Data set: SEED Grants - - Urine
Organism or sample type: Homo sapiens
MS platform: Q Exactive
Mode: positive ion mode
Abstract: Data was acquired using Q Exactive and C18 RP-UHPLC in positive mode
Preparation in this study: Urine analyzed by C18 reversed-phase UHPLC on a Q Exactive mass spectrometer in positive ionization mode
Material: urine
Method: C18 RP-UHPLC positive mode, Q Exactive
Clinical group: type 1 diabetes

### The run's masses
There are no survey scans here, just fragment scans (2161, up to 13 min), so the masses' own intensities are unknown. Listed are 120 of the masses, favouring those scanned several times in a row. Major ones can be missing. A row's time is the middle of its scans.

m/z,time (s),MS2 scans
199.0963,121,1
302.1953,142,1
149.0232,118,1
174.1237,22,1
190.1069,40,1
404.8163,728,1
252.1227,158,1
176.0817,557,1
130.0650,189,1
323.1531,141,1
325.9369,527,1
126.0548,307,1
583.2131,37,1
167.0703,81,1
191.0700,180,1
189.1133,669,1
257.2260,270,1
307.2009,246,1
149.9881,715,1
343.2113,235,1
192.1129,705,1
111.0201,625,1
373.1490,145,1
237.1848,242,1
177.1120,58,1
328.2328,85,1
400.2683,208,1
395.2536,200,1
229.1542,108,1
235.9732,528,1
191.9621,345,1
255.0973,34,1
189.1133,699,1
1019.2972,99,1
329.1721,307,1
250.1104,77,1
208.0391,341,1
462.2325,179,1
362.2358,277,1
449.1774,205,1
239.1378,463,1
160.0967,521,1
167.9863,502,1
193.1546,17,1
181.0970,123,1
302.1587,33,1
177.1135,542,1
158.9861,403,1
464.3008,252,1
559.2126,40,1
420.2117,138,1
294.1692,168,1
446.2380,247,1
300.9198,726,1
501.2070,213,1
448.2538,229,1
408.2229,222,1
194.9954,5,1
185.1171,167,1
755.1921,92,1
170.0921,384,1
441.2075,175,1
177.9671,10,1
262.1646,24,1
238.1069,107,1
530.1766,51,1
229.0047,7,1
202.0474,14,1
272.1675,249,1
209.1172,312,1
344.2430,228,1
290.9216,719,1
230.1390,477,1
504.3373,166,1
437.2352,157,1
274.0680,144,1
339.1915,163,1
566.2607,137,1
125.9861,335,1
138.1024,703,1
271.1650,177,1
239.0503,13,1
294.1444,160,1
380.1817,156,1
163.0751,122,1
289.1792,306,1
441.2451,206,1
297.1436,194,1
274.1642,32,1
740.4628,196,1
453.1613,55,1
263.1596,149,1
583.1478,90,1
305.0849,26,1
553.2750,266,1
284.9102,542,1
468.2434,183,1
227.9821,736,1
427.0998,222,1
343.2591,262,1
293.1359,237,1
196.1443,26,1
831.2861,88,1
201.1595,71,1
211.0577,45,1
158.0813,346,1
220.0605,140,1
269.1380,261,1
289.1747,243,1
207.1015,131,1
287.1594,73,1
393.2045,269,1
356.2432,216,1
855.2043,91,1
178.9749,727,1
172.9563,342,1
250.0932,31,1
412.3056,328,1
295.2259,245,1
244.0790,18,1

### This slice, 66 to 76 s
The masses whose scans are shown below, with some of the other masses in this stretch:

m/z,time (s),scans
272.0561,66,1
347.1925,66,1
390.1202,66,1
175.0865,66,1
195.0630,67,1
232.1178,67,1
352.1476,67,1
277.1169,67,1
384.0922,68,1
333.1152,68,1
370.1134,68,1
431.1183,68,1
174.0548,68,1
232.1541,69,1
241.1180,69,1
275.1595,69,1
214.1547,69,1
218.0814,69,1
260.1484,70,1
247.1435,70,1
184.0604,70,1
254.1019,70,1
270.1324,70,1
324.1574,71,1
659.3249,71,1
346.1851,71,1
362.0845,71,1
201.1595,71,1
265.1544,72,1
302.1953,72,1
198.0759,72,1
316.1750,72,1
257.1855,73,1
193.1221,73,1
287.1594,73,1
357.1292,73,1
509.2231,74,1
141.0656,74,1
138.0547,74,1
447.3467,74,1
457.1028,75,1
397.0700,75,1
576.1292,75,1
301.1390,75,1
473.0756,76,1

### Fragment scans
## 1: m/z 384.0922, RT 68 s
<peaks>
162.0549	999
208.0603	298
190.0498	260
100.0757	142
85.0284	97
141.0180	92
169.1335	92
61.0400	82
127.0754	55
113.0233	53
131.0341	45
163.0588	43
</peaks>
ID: Likely formula C16H17NO10 ([M+H]+, ion C16H18NO10+). Class: Organooxygen compounds.
Peak formulas, by exact mass:
  85.0284 C4H5O2+
  100.0757 C5H10NO+
  113.0233 C5H5O3+
  127.0754 C7H11O2+
  131.0341 C5H7O4+
  141.0180 C6H5O4+
  162.0549 C9H8NO2+
  190.0498 C10H8NO3+
  208.0603 C10H10NO4+

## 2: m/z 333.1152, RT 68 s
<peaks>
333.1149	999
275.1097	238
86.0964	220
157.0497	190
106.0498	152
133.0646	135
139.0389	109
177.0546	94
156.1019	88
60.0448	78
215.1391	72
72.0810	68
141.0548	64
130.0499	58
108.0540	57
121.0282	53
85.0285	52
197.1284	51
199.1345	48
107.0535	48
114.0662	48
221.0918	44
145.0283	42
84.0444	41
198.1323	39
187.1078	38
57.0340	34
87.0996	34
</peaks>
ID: Low-mass fragments fit 157.0497 C7H9O4+, 156.1019 C8H14NO2+, 141.0548 C7H9O3+, 139.0389 C7H7O3+, 130.0499 C5H8NO3+, 114.0662 C4H8N3O+, 106.0498 C3H8NO3+, 86.0964 C5H12N+, 85.0285 C4H5O2+, 84.0444 C4H6NO+, 72.0810 C4H10N+, 60.0448 C2H6NO+, 57.0340 C3H5O+. Commonly read as 86.0964 (leucine or isoleucine immonium), 84.0444 (glutamate or glutamine fragment), though other structures fit.

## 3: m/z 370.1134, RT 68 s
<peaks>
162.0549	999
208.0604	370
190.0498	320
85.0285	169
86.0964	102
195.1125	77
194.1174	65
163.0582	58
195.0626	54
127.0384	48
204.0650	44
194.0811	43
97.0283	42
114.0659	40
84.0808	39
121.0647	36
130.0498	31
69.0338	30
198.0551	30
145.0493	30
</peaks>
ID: Likely formula C16H19NO9 ([M+H]+, ion C16H20NO9+).
Possible structures for C16H19NO9 [M+H]+ (probability):
  0.14 7-hydroxy-2-oxindole-3-acetic acid beta-glucoside, O=C(O)CC1C(=O)Nc2c(OC3OC(CO)C(O)C(O)C3O)cccc21
  0.86 none of these
Peak formulas, by exact mass:
  85.0285 C4H5O2+
  86.0964 C5H12N+
  97.0283 C5H5O2+
  127.0384 C6H7O3+
  162.0549 C9H8NO2+
  190.0498 C10H8NO3+
  194.0811 C10H12NO3+
  194.1174 C11H16NO2+
  204.0650 C11H10NO3+
  208.0604 C10H10NO4+

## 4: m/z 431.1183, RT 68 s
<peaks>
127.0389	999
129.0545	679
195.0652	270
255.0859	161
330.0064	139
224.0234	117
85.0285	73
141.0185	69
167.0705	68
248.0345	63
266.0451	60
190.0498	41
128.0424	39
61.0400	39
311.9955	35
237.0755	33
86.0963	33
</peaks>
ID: Best ion formula, uncertain: C18H23O12+.
Peak formulas, by exact mass:
  85.0285 C4H5O2+
  127.0389 C6H7O3+
  129.0545 C6H9O3+
  141.0185 C6H5O4+
  167.0705 C9H11O3+
  195.0652 C10H11O4+
  255.0859 C12H15O6+

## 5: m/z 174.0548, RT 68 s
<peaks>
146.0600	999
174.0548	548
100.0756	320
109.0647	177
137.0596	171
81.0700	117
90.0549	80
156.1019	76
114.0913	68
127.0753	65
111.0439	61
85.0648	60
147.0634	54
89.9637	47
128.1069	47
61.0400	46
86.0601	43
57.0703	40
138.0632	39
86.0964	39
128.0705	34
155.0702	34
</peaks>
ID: Likely formula C10H7NO2 ([M+H]+, ion C10H8NO2+).
Possible structures for C10H7NO2 [M+H]+ (probability):
  0.07 Quinoline-3-carboxylic acid, O=C(O)c1cnc2ccccc2c1
  0.05 2-quinolinecarboxylic acid, O=C(O)c1ccc2ccccc2n1
  0.88 none of these
Peak formulas, by exact mass:
  146.0600 C9H8NO+ loss of CO
  174.0548 C10H8NO2+ (precursor)

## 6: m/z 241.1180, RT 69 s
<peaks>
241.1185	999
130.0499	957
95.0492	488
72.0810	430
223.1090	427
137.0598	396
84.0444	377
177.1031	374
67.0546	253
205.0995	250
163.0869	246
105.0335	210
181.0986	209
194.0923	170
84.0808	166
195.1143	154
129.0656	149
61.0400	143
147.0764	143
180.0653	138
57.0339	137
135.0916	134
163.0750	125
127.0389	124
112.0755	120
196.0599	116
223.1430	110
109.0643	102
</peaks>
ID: Tentatively CC=CC=CC(=O)NC(CCC(N)=O)C(=O)O (C11H16N2O4, [M+H]+). Class: Carboxylic acids and derivatives.
Possible structures for C11H16N2O4 [M+H]+ (probability):
  0.65 CC=CC=CC(=O)NC(CCC(N)=O)C(=O)O
  0.35 none of these
Peak formulas, by exact mass:
  57.0339 C3H5O+
  67.0546 C5H7+
  72.0810 C4H10N+
  84.0444 C4H6NO+
  84.0808 C5H10N+
  95.0492 C6H7O+
  105.0335 C7H5O+
  109.0643 C7H9O+
  112.0755 C6H10NO+
  127.0389 C6H7O3+
  129.0656 C5H9N2O2+
  130.0499 C5H8NO3+
  135.0916 C8H11N2+
  137.0598 C8H9O2+
  147.0764 C5H11N2O3+ loss of C6H6O
  163.0750 C10H11O2+ loss of CH6N2O2
  163.0869 C9H11N2O+ loss of C2H6O3
  177.1031 C10H13N2O+ loss of CH2O2 + H2O
  180.0653 C9H10NO3+ loss of C2H7NO
  196.0599 C9H10NO4+ loss of C2H7N
  241.1185 C11H17N2O4+ (precursor)

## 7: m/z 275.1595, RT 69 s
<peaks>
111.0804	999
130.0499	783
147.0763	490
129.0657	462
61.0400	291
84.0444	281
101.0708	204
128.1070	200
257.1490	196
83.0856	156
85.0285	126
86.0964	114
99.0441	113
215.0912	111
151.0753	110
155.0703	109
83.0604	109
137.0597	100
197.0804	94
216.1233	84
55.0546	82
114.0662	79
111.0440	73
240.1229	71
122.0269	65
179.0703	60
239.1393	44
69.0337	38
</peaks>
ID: Likely formula C12H22N2O5 ([M+H]+, ion C12H23N2O5+). Class: Carboxylic acids and derivatives.
Possible structures for C12H22N2O5 [M+H]+ (probability):
  0.06 N(2)-(3-hydroxy-3-methylhexanoyl)-glutamine, CCCC(C)(O)CC(=O)NC(CCC(N)=O)C(=O)O
  0.04 5-amino-2-(3-hydroxyheptanoylamino)-5-oxopentanoic acid, CCCCC(O)CC(=O)NC(CCC(N)=O)C(=O)O (in silico)
  0.90 none of these
Peak formulas, by exact mass:
  55.0546 C4H7+
  83.0604 C4H7N2+
  83.0856 C6H11+
  84.0444 C4H6NO+
  85.0285 C4H5O2+
  86.0964 C5H12N+
  99.0441 C5H7O2+
  101.0708 C4H9N2O+
  111.0440 C6H7O2+
  111.0804 C7H11O+
  128.1070 C7H14NO+
  129.0657 C5H9N2O2+
  130.0499 C5H8NO3+
  137.0597 C8H9O2+
  147.0763 C5H11N2O3+
  151.0753 C9H11O2+
  155.0703 C8H11O3+
  179.0703 C10H11O3+
  197.0804 C10H13O4+
  215.0912 C10H15O5+ loss of C2H8N2
  216.1233 C10H18NO4+ loss of C2H5NO
  239.1393 C12H19N2O3+ loss of 2 H2O
  240.1229 C12H18NO4+ loss of H2O + NH3
  257.1490 C12H21N2O4+ loss of H2O

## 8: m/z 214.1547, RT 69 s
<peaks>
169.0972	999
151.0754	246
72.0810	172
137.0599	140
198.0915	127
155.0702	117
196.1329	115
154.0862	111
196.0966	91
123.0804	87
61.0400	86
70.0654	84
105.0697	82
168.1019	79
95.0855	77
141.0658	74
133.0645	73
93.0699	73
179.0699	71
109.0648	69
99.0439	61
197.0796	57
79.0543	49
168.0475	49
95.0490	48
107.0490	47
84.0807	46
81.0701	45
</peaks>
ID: Best ion formula, uncertain: C10H20N3O2+.
Peak formulas, by exact mass:
  70.0654 C4H8N+
  72.0810 C4H10N+
  79.0543 C6H7+
  81.0701 C6H9+
  84.0807 C5H10N+
  93.0699 C7H9+
  95.0490 C6H7O+
  95.0855 C7H11+
  99.0439 C5H7O2+
  105.0697 C8H9+
  107.0490 C7H7O+
  109.0648 C7H9O+
  123.0804 C8H11O+ loss of C2H9N3O
  141.0658 C6H9N2O2+ loss of C4H11N
  154.0862 C8H12NO2+ loss of C2H8N2
  168.1019 C9H14NO2+ loss of CH6N2
  169.0972 C8H13N2O2+ loss of C2H7N

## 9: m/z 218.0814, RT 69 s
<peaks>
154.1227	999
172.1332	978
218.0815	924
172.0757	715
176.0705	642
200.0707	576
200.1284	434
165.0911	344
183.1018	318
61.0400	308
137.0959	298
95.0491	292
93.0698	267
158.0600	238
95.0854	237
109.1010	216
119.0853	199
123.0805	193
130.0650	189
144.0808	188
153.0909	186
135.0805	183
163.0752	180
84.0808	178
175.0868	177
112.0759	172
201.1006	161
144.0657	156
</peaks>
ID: Best ion formula, uncertain: C12H12NO3+. This spectrum alone may not be enough to confirm it.

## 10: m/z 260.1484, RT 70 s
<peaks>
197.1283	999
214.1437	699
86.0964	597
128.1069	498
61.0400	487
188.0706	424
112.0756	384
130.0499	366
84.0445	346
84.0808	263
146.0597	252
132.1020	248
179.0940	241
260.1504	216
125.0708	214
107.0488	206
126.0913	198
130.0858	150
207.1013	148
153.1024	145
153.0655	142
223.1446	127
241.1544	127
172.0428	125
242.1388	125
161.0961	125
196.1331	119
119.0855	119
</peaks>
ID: Best ion formula, uncertain: C12H22NO5+.
Peak formulas, by exact mass:
  84.0445 C4H6NO+
  84.0808 C5H10N+
  86.0964 C5H12N+
  107.0488 C7H7O+
  112.0756 C6H10NO+
  119.0855 C9H11+
  126.0913 C7H12NO+
  128.1069 C7H14NO+
  130.0499 C5H8NO3+
  130.0858 C6H12NO2+
  132.1020 C6H14NO2+
  146.0597 C9H8NO+
  161.0961 C11H13O+
  179.0940 C10H13NO2+•
  196.1331 C11H18NO2+ loss of CH2O2 + H2O
  207.1013 C12H15O3+ loss of 2 H2O + NH3
  214.1437 C11H20NO3+ loss of CH2O2
  242.1388 C12H20NO4+ loss of H2O
  260.1504 C12H22NO5+ (precursor)

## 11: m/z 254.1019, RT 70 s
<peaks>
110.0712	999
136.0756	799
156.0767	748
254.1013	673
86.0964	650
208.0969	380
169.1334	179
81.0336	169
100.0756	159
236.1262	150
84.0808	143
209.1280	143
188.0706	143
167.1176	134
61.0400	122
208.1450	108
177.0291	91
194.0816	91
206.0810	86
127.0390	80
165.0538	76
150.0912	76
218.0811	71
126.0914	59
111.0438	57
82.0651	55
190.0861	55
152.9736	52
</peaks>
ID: Best ion formula, uncertain: C12H16NO5+. This scan alone may not settle the call.

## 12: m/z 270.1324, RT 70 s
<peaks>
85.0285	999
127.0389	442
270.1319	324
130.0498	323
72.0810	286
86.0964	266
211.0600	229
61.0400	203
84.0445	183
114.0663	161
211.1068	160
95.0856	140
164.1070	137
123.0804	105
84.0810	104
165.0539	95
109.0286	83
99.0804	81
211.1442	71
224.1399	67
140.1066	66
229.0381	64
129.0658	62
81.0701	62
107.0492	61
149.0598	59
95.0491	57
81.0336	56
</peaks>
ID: Likely formula C13H19NO5 ([M+H]+, ion C13H20NO5+).
Peak formulas, by exact mass:
  72.0810 C4H10N+
  81.0336 C5H5O+
  81.0701 C6H9+
  84.0445 C4H6NO+
  84.0810 C5H10N+
  85.0285 C4H5O2+
  86.0964 C5H12N+
  95.0491 C6H7O+
  95.0856 C7H11+
  99.0804 C6H11O+
  107.0492 C7H7O+
  109.0286 C6H5O2+
  123.0804 C8H11O+
  127.0389 C6H7O3+
  130.0498 C5H8NO3+
  140.1066 C8H14NO+
  149.0598 C9H9O2+
  164.1070 C10H14NO+
  165.0539 C9H9O3+
  211.0600 C10H11O5+ loss of C3H9N
  270.1319 C13H20NO5+ (precursor)

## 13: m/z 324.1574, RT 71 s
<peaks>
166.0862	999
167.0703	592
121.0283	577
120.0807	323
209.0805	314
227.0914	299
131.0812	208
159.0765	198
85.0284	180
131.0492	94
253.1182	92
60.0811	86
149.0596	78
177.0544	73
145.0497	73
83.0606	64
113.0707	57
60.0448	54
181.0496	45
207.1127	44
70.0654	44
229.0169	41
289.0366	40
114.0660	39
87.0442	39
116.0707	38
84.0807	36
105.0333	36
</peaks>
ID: Low-mass fragments fit 159.0765 C6H11N2O3+, 145.0497 C6H9O4+, 131.0812 C5H11N2O2+, 120.0807 C8H10N+, 113.0707 C5H9N2O+, 85.0284 C4H5O2+, 83.0606 C4H7N2+, 60.0811 C3H10N+, 60.0448 C2H6NO+. Commonly read as 120.0807 (phenylalanine immonium), 85.0284 (the acylcarnitine marker), though other structures fit.

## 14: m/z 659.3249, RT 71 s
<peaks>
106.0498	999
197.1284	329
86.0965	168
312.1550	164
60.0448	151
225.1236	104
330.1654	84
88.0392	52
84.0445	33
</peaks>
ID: Best ion formula, uncertain: C28H47N6O12+.
Possible structures for C14H23N3O6 [2M+H]+ (probability):
  0.20 CC(C)CC(NC(=O)C1CCC(=O)N1)C(=O)NC(CO)C(=O)O (in silico)
  0.80 none of these
Peak formulas, by exact mass:
  60.0448 C2H6NO+
  86.0965 C5H12N+
  88.0392 C3H6NO2+
  106.0498 C3H8NO3+
  197.1284 C10H17N2O2+
  225.1236 C11H17N2O3+
  312.1550 C14H22N3O5+
  330.1654 C14H24N3O6+

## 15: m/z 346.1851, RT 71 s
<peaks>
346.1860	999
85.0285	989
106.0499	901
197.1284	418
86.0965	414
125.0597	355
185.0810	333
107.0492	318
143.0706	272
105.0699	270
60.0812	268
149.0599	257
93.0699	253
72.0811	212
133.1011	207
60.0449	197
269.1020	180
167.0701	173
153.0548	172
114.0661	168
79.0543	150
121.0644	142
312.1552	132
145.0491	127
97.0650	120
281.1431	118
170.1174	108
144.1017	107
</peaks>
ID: Best ion formula, uncertain: C16H28NO7+.
Peak formulas, by exact mass:
  60.0449 C2H6NO+
  60.0812 C3H10N+
  72.0811 C4H10N+
  79.0543 C6H7+
  85.0285 C4H5O2+
  86.0965 C5H12N+
  93.0699 C7H9+
  97.0650 C6H9O+
  105.0699 C8H9+
  106.0499 C3H8NO3+
  107.0492 C7H7O+
  121.0644 C8H9O+
  125.0597 C7H9O2+
  133.1011 C10H13+
  143.0706 C7H11O3+
  144.1017 C7H14NO2+
  145.0491 C6H9O4+
  149.0599 C9H9O2+
  153.0548 C8H9O3+
  167.0701 C9H11O3+
  170.1174 C9H16NO2+
  185.0810 C9H13O4+
  269.1020 C13H17O6+
  346.1860 C16H28NO7+ (precursor)

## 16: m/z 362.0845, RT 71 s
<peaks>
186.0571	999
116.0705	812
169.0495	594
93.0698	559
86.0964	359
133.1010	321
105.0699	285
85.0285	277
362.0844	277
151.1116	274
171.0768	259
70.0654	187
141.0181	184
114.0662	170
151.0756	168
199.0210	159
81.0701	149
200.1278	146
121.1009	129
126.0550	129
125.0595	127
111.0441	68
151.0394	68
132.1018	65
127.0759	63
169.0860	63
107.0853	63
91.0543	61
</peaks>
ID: Best ion formula, uncertain: C15H17NNaO8+. This scan alone may not settle the call.
Peak formulas, by exact mass:
  70.0654 C4H8N+
  81.0701 C6H9+
  85.0285 C4H5O2+
  86.0964 C5H12N+
  91.0543 C7H7+
  93.0698 C7H9+
  105.0699 C8H9+
  107.0853 C8H11+
  111.0441 C6H7O2+
  116.0705 C5H10NO2+
  121.1009 C9H13+
  125.0595 C7H9O2+
  126.0550 C6H8NO2+
  127.0759 C7H11O2+
  133.1010 C10H13+
  141.0181 C6H5O4+
  151.0394 C8H7O3+
  151.0756 C9H11O2+
  151.1116 C10H15O+
  169.0495 C8H9O4+
  169.0860 C9H13O3+
  199.0210 C6H8NaO6+
  362.0844 C15H17NNaO8+ (precursor)

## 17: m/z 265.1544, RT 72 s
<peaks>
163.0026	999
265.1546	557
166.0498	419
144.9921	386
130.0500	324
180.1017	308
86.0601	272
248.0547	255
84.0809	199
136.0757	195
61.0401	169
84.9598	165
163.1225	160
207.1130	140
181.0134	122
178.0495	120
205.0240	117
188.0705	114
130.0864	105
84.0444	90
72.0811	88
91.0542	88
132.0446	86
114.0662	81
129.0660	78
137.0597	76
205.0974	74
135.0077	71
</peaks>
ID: Composition C14H21N2O3+; not identified further. This ion alone may not settle the call.
Peak formulas, by exact mass:
  72.0811 C4H10N+
  84.0444 C4H6NO+
  84.0809 C5H10N+
  86.0601 C4H8NO+
  91.0542 C7H7+
  129.0660 C5H9N2O2+
  130.0500 C5H8NO3+
  130.0864 C6H12NO2+
  132.0446 C8H6NO+
  136.0757 C8H10NO+
  137.0597 C8H9O2+
  163.1225 C10H15N2+
  166.0498 C8H8NO3+ loss of C6H13N
  178.0495 C9H8NO3+ loss of C5H13N
  180.1017 C10H14NO2+ loss of C4H7NO
  188.0705 C11H10NO2+
  205.0974 C11H13N2O2+ loss of C3H8O
  207.1130 C11H15N2O2+ loss of C3H6O
  265.1546 C14H21N2O3+ (precursor)

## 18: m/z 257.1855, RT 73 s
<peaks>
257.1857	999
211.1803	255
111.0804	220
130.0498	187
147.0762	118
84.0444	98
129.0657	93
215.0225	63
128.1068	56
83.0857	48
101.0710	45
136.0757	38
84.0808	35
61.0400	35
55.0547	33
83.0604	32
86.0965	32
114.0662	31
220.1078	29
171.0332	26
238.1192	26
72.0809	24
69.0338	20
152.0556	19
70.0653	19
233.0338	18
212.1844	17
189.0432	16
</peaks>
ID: Likely formula C13H24N2O3 ([M+H]+, ion C13H25N2O3+). Class: Carboxylic acids and derivatives.
Possible structures for C13H24N2O3 [M+H]+ (probability):
  0.15 2-amino-6-(cyclohexanecarbonylamino)hexanoic acid, NC(CCCCNC(=O)C1CCCCC1)C(=O)O
  0.10 CCCCC=CC(=O)NC(CCCCN)C(=O)O (in silico)
  0.75 none of these
Peak formulas, by exact mass:
  55.0547 C4H7+
  69.0338 C4H5O+
  70.0653 C4H8N+
  72.0809 C4H10N+
  83.0604 C4H7N2+
  83.0857 C6H11+
  84.0444 C4H6NO+
  84.0808 C5H10N+
  86.0965 C5H12N+
  101.0710 C4H9N2O+
  111.0804 C7H11O+
  128.1068 C7H14NO+
  129.0657 C5H9N2O2+
  130.0498 C5H8NO3+
  136.0757 C8H10NO+
  147.0762 C5H11N2O3+
  211.1803 C12H23N2O+ loss of CH2O2
  257.1857 C13H25N2O3+ (precursor)

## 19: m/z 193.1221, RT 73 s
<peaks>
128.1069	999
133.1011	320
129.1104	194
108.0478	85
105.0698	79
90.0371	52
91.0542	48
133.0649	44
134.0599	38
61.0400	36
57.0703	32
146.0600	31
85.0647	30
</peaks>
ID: Likely formula C12H16O2 ([M+H]+, ion C12H17O2+). Some main peaks are unassigned, so the spectrum may be mixed.

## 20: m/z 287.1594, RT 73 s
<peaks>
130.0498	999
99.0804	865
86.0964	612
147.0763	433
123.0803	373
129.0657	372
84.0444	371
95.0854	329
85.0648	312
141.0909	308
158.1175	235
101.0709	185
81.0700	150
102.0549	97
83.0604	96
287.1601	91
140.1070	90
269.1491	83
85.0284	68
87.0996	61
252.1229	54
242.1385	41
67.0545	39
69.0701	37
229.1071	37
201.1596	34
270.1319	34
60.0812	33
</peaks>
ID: Elutes with scan 12, and together they fit one molecule, C13H19NO5, as [M+H]+ there and [M+NH4]+ here. So this ion is probably C13H23N2O5+.
Peak formulas, by exact mass:
  81.0700 C6H9+
  83.0604 C4H7N2+
  84.0444 C4H6NO+
  85.0284 C4H5O2+
  85.0648 C5H9O+
  86.0964 C5H12N+
  95.0854 C7H11+
  99.0804 C6H11O+
  101.0709 C4H9N2O+
  102.0549 C4H8NO2+
  123.0803 C8H11O+
  129.0657 C5H9N2O2+
  130.0498 C5H8NO3+
  140.1070 C8H14NO+
  141.0909 C8H13O2+
  147.0763 C5H11N2O3+
  158.1175 C8H16NO2+
  242.1385 C12H20NO4+ loss of CH3NO
  252.1229 C13H18NO4+ loss of H2O + NH3
  269.1491 C13H21N2O4+ loss of H2O
  287.1601 C13H23N2O5+ (precursor)

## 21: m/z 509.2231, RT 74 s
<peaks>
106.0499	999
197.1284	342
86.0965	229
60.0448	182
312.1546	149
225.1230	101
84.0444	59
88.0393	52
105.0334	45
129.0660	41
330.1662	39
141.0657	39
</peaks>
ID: Low-mass fragments fit 106.0499 C3H8NO3+, 88.0393 C3H6NO2+, 86.0965 C5H12N+, 84.0444 C4H6NO+, 60.0448 C2H6NO+. Commonly read as 86.0965 (leucine or isoleucine immonium), though other structures fit.

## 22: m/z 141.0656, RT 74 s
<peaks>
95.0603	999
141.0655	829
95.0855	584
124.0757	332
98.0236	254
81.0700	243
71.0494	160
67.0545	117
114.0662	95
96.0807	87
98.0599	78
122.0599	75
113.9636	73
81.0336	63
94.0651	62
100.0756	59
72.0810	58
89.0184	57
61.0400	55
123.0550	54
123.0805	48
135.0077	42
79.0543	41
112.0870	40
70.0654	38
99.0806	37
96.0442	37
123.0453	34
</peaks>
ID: Likely formula C6H8N2O2 ([M+H]+, ion C6H9N2O2+).
Peak formulas, by exact mass:
  67.0545 C5H7+ loss of CH2N2O2
  71.0494 C4H7O+ loss of C2H2N2O
  81.0336 C5H5O+ loss of CH4N2O
  95.0603 C5H7N2+ loss of CH2O2
  98.0236 C4H4NO2+ loss of C2H5N
  98.0599 C5H8NO+ loss of HNCO
  123.0550 C6H7N2O+ loss of H2O
  141.0655 C6H9N2O2+ (precursor)

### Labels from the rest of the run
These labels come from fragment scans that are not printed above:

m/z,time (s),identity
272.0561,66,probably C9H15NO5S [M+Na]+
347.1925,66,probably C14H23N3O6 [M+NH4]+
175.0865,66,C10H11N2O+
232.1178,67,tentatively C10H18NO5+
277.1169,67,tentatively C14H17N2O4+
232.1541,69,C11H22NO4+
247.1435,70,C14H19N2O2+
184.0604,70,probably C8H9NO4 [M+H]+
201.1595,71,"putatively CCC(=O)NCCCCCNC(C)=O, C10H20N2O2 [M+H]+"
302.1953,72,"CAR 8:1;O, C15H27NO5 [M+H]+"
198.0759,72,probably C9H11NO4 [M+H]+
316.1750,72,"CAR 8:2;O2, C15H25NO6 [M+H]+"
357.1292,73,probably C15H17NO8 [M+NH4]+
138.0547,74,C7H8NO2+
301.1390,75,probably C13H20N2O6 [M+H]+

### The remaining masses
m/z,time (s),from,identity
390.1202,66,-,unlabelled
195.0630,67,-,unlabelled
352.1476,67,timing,probably [M+Na]+ of the molecule that gives 347.1925 (C14H23N3O6)
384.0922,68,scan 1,probably C16H17NO10 [M+H]+
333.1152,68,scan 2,unlabelled
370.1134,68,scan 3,probably C16H19NO9 [M+H]+
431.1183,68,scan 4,tentatively C18H23O12+
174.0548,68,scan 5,probably C10H7NO2 [M+H]+
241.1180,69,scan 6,"tentatively CC=CC=CC(=O)NC(CCC(N)=O)C(=O)O, C11H16N2O4 [M+H]+"
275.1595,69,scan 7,probably C12H22N2O5 [M+H]+
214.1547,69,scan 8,tentatively C10H20N3O2+
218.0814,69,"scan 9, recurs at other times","tentatively C12H12NO3+ (perhaps background, or a peak's tail)"
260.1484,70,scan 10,tentatively C12H22NO5+
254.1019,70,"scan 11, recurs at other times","tentatively C12H16NO5+ (perhaps background, or a peak's tail)"
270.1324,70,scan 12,probably C13H19NO5 [M+H]+
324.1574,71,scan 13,unlabelled
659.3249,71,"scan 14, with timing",probably [2M+H]+ of the molecule that gives 347.1925 (C14H23N3O6)
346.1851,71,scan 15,tentatively C16H28NO7+
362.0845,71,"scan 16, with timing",probably [M+Na]+ of the molecule that gives 357.1292 (C15H17NO8)
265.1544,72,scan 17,probably C14H21N2O3+
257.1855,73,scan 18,probably C13H24N2O3 [M+H]+
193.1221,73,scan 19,probably C12H16O2 [M+H]+ (the spectrum may be mixed)
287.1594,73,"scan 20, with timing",probably [M+NH4]+ of the molecule that gives 270.1324 (C13H19NO5)
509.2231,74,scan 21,unlabelled
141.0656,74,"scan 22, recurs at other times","probably C6H8N2O2 [M+H]+ (perhaps background, or a peak's tail)"
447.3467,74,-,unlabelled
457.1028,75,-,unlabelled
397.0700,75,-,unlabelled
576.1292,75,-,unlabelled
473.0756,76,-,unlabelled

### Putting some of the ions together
- At 66 s, 3 masses probably come from one molecule, C14H23N3O6: 347.1925 [M+NH4]+, 352.1476 [M+Na]+ and 659.3249 [2M+H]+.
- At 70 s, 2 masses probably come from one molecule, C13H19NO5: 270.1324 [M+H]+ and 287.1594 [M+NH4]+.
- At 73 s, 2 masses probably come from one molecule, C15H17NO8: 357.1292 [M+NH4]+ and 362.0845 [M+Na]+.